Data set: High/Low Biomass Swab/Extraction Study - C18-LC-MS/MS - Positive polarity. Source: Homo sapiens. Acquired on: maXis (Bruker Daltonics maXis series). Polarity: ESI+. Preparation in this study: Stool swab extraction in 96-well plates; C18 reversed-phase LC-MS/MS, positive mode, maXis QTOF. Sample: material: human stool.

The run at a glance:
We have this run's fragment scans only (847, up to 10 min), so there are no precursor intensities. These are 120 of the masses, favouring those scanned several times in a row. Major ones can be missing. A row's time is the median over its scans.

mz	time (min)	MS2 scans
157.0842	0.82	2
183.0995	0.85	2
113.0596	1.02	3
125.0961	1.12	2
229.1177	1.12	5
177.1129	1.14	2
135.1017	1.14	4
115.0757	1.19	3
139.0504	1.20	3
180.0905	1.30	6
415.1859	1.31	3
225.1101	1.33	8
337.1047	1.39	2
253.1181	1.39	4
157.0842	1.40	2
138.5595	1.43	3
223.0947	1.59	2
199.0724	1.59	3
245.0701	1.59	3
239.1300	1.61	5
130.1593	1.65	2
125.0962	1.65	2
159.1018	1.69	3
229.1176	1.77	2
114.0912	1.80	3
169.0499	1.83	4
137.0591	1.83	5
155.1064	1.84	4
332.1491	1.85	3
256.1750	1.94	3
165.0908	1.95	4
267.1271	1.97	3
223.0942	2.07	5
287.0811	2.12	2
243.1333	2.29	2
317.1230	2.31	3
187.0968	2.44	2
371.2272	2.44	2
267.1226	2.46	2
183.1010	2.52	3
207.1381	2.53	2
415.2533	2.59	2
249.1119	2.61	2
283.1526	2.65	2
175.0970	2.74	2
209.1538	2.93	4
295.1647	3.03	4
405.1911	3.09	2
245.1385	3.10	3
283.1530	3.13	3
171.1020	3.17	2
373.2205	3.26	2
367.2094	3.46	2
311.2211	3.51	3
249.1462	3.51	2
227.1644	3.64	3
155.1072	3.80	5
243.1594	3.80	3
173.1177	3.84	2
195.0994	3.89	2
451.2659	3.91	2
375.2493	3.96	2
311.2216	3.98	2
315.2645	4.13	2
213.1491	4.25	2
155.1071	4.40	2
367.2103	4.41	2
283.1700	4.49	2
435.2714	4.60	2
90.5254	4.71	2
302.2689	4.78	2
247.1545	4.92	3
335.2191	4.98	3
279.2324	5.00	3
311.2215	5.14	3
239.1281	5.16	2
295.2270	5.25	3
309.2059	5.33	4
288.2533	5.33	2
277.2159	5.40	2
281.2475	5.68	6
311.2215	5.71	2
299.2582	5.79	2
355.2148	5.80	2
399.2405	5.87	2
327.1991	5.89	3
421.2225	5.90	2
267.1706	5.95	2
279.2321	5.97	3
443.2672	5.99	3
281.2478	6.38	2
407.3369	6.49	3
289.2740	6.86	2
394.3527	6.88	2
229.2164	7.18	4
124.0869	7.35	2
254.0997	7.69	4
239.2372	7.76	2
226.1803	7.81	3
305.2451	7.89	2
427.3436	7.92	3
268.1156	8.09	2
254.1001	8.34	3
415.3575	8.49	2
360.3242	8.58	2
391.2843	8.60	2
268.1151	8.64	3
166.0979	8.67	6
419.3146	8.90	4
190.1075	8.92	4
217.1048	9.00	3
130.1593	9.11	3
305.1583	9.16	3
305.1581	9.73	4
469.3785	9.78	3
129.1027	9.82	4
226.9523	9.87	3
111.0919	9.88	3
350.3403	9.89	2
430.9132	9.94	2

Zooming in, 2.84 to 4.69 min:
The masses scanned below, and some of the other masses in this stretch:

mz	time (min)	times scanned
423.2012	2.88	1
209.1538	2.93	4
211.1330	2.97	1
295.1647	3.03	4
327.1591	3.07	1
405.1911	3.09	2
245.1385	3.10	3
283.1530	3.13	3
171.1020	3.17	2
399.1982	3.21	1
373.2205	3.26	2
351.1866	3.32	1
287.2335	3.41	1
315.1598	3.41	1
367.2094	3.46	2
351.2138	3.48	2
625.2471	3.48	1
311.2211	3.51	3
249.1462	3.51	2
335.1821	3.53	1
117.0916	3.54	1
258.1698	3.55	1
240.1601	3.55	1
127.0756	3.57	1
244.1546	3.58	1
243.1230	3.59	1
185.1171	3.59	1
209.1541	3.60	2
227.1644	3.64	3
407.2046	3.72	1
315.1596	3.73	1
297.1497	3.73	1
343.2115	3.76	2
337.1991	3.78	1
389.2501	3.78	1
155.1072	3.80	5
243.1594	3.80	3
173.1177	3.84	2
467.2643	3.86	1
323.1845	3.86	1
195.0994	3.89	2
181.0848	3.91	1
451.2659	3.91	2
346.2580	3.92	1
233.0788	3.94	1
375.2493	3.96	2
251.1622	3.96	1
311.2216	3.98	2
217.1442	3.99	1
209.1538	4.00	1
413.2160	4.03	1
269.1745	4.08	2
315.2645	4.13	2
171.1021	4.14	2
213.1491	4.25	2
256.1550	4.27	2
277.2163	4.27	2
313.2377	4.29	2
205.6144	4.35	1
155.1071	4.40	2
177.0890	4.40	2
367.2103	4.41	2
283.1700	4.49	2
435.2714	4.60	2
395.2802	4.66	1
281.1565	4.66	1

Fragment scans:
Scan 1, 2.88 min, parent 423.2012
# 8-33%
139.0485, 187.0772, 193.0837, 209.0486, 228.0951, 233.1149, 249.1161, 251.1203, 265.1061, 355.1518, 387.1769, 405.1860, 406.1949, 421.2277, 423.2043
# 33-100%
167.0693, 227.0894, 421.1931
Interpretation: Ion formula probably C22H31O8+. This scan alone may not settle the call.

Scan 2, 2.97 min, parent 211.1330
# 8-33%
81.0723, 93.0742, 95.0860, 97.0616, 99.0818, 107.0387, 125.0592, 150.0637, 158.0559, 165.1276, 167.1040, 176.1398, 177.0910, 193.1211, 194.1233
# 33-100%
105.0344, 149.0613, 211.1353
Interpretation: Composition C12H19O3+; not identified further. Confidence 0.97.
Peak formulas, by exact mass:
  m/z 95.0860 C7H11+ (C5H8O3 lost)
  m/z 99.0818 C6H11O+ (C6H8O2 lost)
  m/z 105.0344 C7H5O+
  m/z 125.0592 C7H9O2+ (C5H10O lost)
  m/z 149.0613 C9H9O2+
  m/z 165.1276 C11H17O+ (CH2O2 lost)
  m/z 177.0910 C11H13O2+
  m/z 193.1211 C12H17O2+ (H2O lost)
  m/z 211.1353 C12H19O3+ precursor

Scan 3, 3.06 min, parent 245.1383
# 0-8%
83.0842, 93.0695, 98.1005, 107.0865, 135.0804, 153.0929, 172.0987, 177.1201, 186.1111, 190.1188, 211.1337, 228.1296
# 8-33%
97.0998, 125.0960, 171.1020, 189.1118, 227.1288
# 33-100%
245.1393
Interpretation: Composition C12H21O5+; not identified further. Confidence 1.00.
Peak formulas, by exact mass:
  m/z 83.0842 C6H11+ (C6H10O5 lost)
  m/z 93.0695 C7H9+ (C5H12O5 lost)
  m/z 97.0998 C7H13+ (C5H8O5 lost)
  m/z 107.0865 C8H11+ (C4H10O5 lost)
  m/z 125.0960 C8H13O+ (C4H8O4 lost)
  m/z 135.0804 C9H11O+
  m/z 171.1020 C9H15O3+ (C3H6O2 lost)
  m/z 189.1118 C9H17O4+ (C3H4O lost)
  m/z 227.1288 C12H19O4+ (H2O lost)
  m/z 245.1393 C12H21O5+ precursor

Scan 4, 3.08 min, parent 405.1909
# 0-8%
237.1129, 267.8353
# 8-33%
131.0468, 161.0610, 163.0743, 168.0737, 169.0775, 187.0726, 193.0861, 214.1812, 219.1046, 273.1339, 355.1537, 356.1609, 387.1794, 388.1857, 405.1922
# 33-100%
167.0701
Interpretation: Composition C22H29O7+; not identified further. Confidence 0.96.
Possible structures for C22H28O7 [M+H]+ (probability):
  COc1cc(CCC(=O)CC(O)CCc2cc(OC)c(O)c(OC)c2)ccc1O, p=13%
  other, p=87%
Peak formulas, by exact mass:
  m/z 161.0610 C10H9O2+
  m/z 163.0743 C10H11O2+
  m/z 167.0701 C9H11O3+
  m/z 193.0861 C11H13O3+
  m/z 237.1129 C13H17O4+ (C9H12O3 lost)
  m/z 273.1339 C13H21O6+ (C9H8O lost)
  m/z 355.1537 C21H23O5+
  m/z 387.1794 C22H27O6+ (H2O lost)
  m/z 405.1922 C22H29O7+ precursor

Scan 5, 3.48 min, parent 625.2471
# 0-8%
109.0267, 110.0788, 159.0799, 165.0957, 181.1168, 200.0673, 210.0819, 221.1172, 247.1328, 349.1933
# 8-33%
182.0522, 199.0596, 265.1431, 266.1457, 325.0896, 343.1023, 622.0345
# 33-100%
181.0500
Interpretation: Ion formula probably C30H41O14+. Confidence 0.57.
Possible structures for C30H40O14 [M+H]+ (probability):
  COc1cc(C(=O)OCC2OC(OC3CC4(C)COC(C)(C3)C4(O)C=CC(C)=CC(=O)O)C(O)C(O)C2O)cc(OC)c1O, p=29%
  other, p=71%
Peak formulas, by exact mass:
  m/z 159.0799 C11H11O+
  m/z 181.0500 C9H9O4+
  m/z 199.0596 C9H11O5+
  m/z 221.1172 C13H17O3+
  m/z 247.1328 C15H19O3+
  m/z 265.1431 C15H21O4+
  m/z 325.0896 C15H17O8+
  m/z 343.1023 C15H19O9+
  m/z 349.1933 C27H25+

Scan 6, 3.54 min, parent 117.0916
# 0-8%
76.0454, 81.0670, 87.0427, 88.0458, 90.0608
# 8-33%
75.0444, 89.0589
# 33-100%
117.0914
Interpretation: Likely formula C6H12O2 ([M+H]+, ion C6H13O2+). Confidence 0.96.
Possible structures for C6H12O2 [M+H]+ (probability):
  hexanoate, CCCCCC(=O)O, p=37%
  4-Methylvaleric acid, CC(C)CCC(=O)O, p=7%
  2-Methylvaleric Acid, CCCC(C)C(=O)O, p=4%
  2,2-dimethylbutyric acid, CCC(C)(C)C(=O)O, p=3%
  2-ethylbutyric acid, CCC(CC)C(=O)O, p=3%
  other, p=46%
Peak formulas, by exact mass:
  m/z 75.0444 C3H7O2+ (C3H6 lost)
  m/z 87.0427 C4H7O2+ (C2H6 lost)
  m/z 89.0589 C4H9O2+ (C2H4 lost)
  m/z 117.0914 C6H13O2+ precursor

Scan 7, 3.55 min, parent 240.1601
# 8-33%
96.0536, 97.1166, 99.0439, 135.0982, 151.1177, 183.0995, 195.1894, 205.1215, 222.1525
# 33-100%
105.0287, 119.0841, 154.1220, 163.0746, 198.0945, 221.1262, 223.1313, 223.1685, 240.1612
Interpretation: Composition C13H22NO3+; not identified further. Some main peaks are unassigned, so the spectrum may be mixed.

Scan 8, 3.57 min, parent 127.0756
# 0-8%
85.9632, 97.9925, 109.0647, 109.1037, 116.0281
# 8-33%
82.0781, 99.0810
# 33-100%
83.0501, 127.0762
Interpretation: Composition C7H11O2+; not identified further. Confidence 0.99.
Peak formulas, by exact mass:
  m/z 83.0501 C5H7O+ (C2H4O lost)
  m/z 99.0810 C6H11O+ (CO lost)
  m/z 109.0647 C7H9O+ (H2O lost)
  m/z 127.0762 C7H11O2+ precursor

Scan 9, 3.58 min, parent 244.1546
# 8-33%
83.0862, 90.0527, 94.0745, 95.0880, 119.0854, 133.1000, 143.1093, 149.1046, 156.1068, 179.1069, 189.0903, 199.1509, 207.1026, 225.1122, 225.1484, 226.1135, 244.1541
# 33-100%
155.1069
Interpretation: Ion formula probably C12H22NO4+. Confidence 0.86.
Peak formulas, by exact mass:
  m/z 83.0862 C6H11+ (C6H11NO4 lost)
  m/z 119.0854 C9H11+
  m/z 133.1000 C10H13+
  m/z 155.1069 C9H15O2+ (C3H7NO2 lost)
  m/z 179.1069 C11H15O2+
  m/z 244.1541 C12H22NO4+ precursor

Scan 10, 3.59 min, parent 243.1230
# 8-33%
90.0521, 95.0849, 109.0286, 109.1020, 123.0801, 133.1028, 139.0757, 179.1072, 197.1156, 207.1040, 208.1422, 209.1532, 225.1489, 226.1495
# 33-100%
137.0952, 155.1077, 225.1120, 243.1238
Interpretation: Likely formula C12H18O5 ([M+H]+, ion C12H19O5+). Confidence 0.83.
Peak formulas, by exact mass:
  m/z 95.0849 C7H11+ (C5H8O5 lost)
  m/z 109.0286 C6H5O2+ (C6H14O3 lost)
  m/z 109.1020 C8H13+ (C4H6O5 lost)
  m/z 123.0801 C8H11O+ (C4H8O4 lost)
  m/z 133.1028 C10H13+ (C2H6O5 lost)
  m/z 137.0952 C9H13O+ (C3H6O4 lost)
  m/z 139.0757 C8H11O2+ (C4H8O3 lost)
  m/z 155.1077 C9H15O2+ (C3H4O3 lost)
  m/z 179.1072 C11H15O2+ (CH2O2 + H2O lost)
  m/z 197.1156 C11H17O3+ (CH2O2 lost)
  m/z 225.1120 C12H17O4+ (H2O lost)
  m/z 243.1238 C12H19O5+ precursor

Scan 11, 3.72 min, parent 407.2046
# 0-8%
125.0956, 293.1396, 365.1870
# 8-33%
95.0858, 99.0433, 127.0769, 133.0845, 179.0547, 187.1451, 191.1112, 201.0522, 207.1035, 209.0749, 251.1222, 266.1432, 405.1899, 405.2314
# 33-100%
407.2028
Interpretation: Ion formula probably C20H32NaO7+. This spectrum alone may not be enough to confirm it.

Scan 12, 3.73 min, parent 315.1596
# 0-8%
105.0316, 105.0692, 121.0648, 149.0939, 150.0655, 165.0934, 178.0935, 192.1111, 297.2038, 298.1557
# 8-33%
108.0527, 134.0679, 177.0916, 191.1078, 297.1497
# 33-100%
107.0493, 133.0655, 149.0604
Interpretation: Likely Platyphyllonol, O=C(CCc1ccc(O)cc1)CC(O)CCc1ccc(O)cc1 or a close isomer (C19H22O4, [M+H]+). Confidence 0.82.
Possible structures for C19H22O4 [M+H]+ (probability):
  Platyphyllonol, O=C(CCc1ccc(O)cc1)CC(O)CCc1ccc(O)cc1, p=36%
  other, p=64%
Peak formulas, by exact mass:
  m/z 107.0493 C7H7O+
  m/z 121.0648 C8H9O+ (C11H14O3 lost)
  m/z 133.0655 C9H9O+ (C10H14O3 lost)
  m/z 149.0604 C9H9O2+ (C10H14O2 lost)
  m/z 177.0916 C11H13O2+ (C8H10O2 lost)
  m/z 191.1078 C12H15O2+ (C7H8O2 lost)
  m/z 297.1497 C19H21O3+ (H2O lost)

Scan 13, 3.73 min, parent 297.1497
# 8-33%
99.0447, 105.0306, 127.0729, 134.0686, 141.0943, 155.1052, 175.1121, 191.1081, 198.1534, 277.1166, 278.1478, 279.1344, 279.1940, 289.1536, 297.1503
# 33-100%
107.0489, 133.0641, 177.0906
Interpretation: Comes out with scan 12, and the two masses fit one molecule, C19H22O4, as [M+H]+ there and [M+H-H2O]+ here. So this ion is probably C19H21O3+.
Peak formulas, by exact mass:
  m/z 99.0447 C5H7O2+ (C14H14O lost)
  m/z 107.0489 C7H7O+ (C12H14O2 lost)
  m/z 133.0641 C9H9O+ (C10H12O2 lost)
  m/z 175.1121 C12H15O+ (C7H6O2 lost)
  m/z 177.0906 C11H13O2+ (C8H8O lost)
  m/z 191.1081 C12H15O2+ (C7H6O lost)
  m/z 297.1503 C19H21O3+ precursor

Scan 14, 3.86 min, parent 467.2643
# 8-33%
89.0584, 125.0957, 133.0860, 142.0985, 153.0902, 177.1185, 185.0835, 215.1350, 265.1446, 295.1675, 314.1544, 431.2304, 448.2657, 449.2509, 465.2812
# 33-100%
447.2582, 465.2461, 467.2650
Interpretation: Mass differences fit H2O to 449.2509, HF to 447.2582. Small ions: 89.0584 C4H9O2+.

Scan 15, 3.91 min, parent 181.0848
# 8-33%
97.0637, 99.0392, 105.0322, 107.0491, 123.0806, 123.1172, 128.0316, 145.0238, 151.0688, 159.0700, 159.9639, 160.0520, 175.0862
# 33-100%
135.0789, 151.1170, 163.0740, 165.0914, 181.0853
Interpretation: Composition C10H13O3+; not identified further. This scan alone may not settle the call.

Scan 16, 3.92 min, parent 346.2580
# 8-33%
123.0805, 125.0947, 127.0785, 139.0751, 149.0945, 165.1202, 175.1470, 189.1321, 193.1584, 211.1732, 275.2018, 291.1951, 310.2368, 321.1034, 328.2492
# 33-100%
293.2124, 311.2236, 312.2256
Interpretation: Ion formula probably C18H36NO5+. This scan alone may not settle the call. Confidence 0.73.
Peak formulas, by exact mass:
  m/z 123.0805 C8H11O+
  m/z 125.0947 C8H13O+
  m/z 139.0751 C8H11O2+
  m/z 175.1470 C13H19+
  m/z 275.2018 C18H27O2+
  m/z 293.2124 C18H29O3+ (2 H2O + NH3 lost)
  m/z 310.2368 C18H32NO3+ (2 H2O lost)
  m/z 311.2236 C18H31O4+ (H2O + NH3 lost)
  m/z 328.2492 C18H34NO4+ (H2O lost)

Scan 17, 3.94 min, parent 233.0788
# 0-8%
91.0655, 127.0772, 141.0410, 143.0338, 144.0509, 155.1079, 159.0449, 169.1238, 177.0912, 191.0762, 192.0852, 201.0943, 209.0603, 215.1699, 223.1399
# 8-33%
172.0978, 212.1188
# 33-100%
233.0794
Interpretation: Ion formula probably C11H14NaO4+. This ion alone may not settle the call.

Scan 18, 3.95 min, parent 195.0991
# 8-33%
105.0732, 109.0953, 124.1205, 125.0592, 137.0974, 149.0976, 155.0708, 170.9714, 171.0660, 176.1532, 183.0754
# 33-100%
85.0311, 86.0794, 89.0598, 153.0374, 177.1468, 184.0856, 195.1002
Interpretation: Composition C9H16NaO3+; not identified further. This ion alone may not settle the call. Some main peaks are unassigned, so the spectrum may be mixed.

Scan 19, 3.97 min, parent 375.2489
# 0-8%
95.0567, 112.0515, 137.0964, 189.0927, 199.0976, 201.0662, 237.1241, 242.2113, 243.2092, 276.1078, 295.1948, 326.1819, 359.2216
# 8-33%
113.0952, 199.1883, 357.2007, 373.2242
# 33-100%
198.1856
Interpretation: Ion formula probably C18H35N2O6+. Confidence 0.57.
Possible structures for C18H34N2O6 [M+H]+ (probability):
  CCCCCCCCCC(=O)NCCN(CCOCC(=O)O)CC(=O)O, p=45%
  other, p=55%
Peak formulas, by exact mass:
  m/z 113.0952 C7H13O+
  m/z 137.0964 C9H13O+
  m/z 189.0927 C12H13O2+
  m/z 198.1856 C12H24NO+ (C6H11NO5 lost)
  m/z 199.0976 C10H15O4+ (C8H20N2O2 lost)
  m/z 242.2113 C14H28NO2+ (C4H7NO4 lost)
  m/z 243.2092 C13H27N2O2+ (C5H8O4 lost)

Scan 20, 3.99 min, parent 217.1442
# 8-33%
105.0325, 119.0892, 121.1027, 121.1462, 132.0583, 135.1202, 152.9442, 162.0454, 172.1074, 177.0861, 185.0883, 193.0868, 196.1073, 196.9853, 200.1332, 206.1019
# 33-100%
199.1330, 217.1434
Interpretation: Ion formula probably C11H21O4+. Some main peaks are unassigned, so the spectrum may be mixed.

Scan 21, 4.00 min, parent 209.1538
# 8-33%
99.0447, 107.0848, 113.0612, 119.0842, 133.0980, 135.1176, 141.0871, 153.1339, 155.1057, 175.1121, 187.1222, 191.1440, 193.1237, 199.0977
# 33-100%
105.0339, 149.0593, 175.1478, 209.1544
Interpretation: Composition C13H21O2+; not identified further. Confidence 0.98.
Possible structures for C13H20O2 [M+H]+ (probability):
  CC(=O)C=CC12OC1(C)CCCC2(C)C, p=46%
  Carvyl propionate, C=C(C)C1CC=C(C)C(OC(=O)CC)C1, p=6%
  Nectriatone C, CC(=O)C=CC1(C)C(C)CCC(=O)C1C, p=4%
  other, p=44%
Peak formulas, by exact mass:
  m/z 99.0447 C5H7O2+ (C8H14 lost)
  m/z 105.0339 C7H5O+
  m/z 107.0848 C8H11+ (C5H10O2 lost)
  m/z 113.0612 C6H9O2+ (C7H12 lost)
  m/z 119.0842 C9H11+ (C4H10O2 lost)
  m/z 135.1176 C10H15+ (C3H6O2 lost)
  m/z 155.1057 C9H15O2+ (C4H6 lost)
  m/z 175.1121 C12H15O+
  m/z 191.1440 C13H19O+ (H2O lost)
  m/z 193.1237 C12H17O2+ (CH4 lost)
  m/z 209.1544 C13H21O2+ precursor

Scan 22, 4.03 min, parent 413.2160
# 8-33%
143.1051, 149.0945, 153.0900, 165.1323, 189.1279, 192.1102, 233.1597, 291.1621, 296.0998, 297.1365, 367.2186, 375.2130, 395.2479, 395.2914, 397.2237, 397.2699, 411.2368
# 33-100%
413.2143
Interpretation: Composition C19H34NaO8+; not identified further. This ion alone may not settle the call. Some main peaks are unassigned, so the spectrum may be mixed.

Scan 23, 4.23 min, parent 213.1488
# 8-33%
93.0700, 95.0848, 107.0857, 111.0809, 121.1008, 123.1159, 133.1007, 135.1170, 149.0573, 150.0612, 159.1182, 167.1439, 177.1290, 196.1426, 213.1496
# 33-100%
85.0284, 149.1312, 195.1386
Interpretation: Composition C12H21O3+; not identified further. Confidence 1.00.
Peak formulas, by exact mass:
  m/z 85.0284 C4H5O2+ (C8H16O lost)
  m/z 93.0700 C7H9+ (C5H12O3 lost)
  m/z 95.0848 C7H11+ (C5H10O3 lost)
  m/z 107.0857 C8H11+ (C4H10O3 lost)
  m/z 111.0809 C7H11O+ (C5H10O2 lost)
  m/z 121.1008 C9H13+ (C3H8O3 lost)
  m/z 123.1159 C9H15+ (C3H6O3 lost)
  m/z 133.1007 C10H13+
  m/z 135.1170 C10H15+ (C2H6O3 lost)
  m/z 149.1312 C11H17+ (CH2O2 + H2O lost)
  m/z 159.1182 C12H15+ (3 H2O lost)
  m/z 167.1439 C11H19O+ (CH2O2 lost)
  m/z 177.1290 C12H17O+ (2 H2O lost)
  m/z 195.1386 C12H19O2+ (H2O lost)
  m/z 213.1496 C12H21O3+ precursor

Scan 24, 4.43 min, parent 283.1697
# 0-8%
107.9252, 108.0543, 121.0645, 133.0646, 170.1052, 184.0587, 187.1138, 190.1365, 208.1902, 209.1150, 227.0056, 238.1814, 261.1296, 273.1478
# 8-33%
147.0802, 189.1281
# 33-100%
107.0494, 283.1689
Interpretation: Composition C19H23O2+; not identified further. Confidence 1.00.
Possible structures for C19H24O3 [M+H-H2O]+ (probability):
  Centrolobol, Oc1ccc(CCCCC(O)CCc2ccc(O)cc2)cc1, p=10%
  other, p=90%
Peak formulas, by exact mass:
  m/z 107.0494 C7H7O+ (C12H16O lost)
  m/z 121.0645 C8H9O+ (C11H14O lost)
  m/z 133.0646 C9H9O+ (C10H14O lost)
  m/z 147.0802 C10H11O+ (C9H12O lost)
  m/z 189.1281 C13H17O+ (C6H6O lost)
  m/z 283.1689 C19H23O2+ precursor

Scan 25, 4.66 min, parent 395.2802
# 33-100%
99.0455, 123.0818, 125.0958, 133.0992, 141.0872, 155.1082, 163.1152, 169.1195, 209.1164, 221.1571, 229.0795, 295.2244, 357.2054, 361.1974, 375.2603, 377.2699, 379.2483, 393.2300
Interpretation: Ion formula probably C23H39O5+. Some main peaks are unassigned, so the spectrum may be mixed.

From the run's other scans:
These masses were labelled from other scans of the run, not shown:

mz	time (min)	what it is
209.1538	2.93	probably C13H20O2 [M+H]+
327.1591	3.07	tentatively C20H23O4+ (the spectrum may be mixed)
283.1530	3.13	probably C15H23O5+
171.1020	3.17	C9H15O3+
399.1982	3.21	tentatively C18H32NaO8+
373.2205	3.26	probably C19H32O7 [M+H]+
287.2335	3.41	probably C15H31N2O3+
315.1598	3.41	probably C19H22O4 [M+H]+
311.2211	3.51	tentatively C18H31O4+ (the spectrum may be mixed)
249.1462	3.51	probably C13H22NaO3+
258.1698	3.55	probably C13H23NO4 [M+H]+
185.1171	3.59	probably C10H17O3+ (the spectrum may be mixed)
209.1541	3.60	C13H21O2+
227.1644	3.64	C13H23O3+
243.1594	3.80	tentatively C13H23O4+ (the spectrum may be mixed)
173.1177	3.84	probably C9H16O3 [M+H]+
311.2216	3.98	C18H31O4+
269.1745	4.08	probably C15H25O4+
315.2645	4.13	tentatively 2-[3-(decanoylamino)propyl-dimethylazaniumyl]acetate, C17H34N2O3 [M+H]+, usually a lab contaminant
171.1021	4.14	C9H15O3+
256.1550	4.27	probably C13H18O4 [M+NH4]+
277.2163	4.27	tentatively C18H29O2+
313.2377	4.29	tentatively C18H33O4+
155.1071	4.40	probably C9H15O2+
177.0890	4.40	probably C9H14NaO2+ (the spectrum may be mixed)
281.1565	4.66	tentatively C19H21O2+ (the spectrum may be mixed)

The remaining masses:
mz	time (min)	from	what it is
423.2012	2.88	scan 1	tentatively C22H31O8+
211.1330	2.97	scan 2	C12H19O3+
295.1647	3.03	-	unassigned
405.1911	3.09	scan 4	C22H29O7+
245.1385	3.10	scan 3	C12H21O5+
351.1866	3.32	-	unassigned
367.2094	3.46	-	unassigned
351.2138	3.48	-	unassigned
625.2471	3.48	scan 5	tentatively C30H41O14+
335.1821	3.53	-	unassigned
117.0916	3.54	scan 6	probably C6H12O2 [M+H]+
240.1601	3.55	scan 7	probably C13H22NO3+ (the spectrum may be mixed)
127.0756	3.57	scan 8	C7H11O2+
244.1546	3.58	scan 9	tentatively C12H22NO4+
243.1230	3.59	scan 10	probably C12H18O5 [M+H]+
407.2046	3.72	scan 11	tentatively C20H32NaO7+
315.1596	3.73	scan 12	likely Platyphyllonol or an isomer, C19H22O4 [M+H]+
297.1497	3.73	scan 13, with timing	probably [M+H-H2O]+ of the molecule that gives 315.1596 (likely Platyphyllonol or an isomer)
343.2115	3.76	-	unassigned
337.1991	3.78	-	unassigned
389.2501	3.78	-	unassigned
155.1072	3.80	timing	probably [M+H-H2O]+ of the molecule that gives 173.1177 (C9H16O3)
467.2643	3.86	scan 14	unassigned
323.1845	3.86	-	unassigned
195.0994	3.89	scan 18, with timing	probably [M+Na]+ of the molecule that gives 173.1177 (C9H16O3)
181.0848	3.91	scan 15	probably C10H13O3+
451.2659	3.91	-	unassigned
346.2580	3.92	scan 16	tentatively C18H36NO5+
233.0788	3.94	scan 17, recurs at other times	tentatively C11H14NaO4+ (perhaps background, or a peak's tail)
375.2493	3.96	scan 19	tentatively C18H35N2O6+
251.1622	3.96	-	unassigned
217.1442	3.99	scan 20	tentatively C11H21O4+ (the spectrum may be mixed)
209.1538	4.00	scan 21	C13H21O2+
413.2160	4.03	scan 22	probably C19H34NaO8+ (the spectrum may be mixed)
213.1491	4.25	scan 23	C12H21O3+
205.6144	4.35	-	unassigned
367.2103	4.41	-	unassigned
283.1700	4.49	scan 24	C19H23O2+
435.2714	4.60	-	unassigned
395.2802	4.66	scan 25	tentatively C23H39O5+ (the spectrum may be mixed)

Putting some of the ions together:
- At 3.73 min, 2 masses probably come from one molecule, likely Platyphyllonol or an isomer (C19H22O4): 315.1596 [M+H]+ and 297.1497 [M+H-H2O]+.
- At 3.84 min, 3 masses probably come from one molecule, C9H16O3: 173.1177 [M+H]+, 195.0994 [M+Na]+ and 155.1072 [M+H-H2O]+.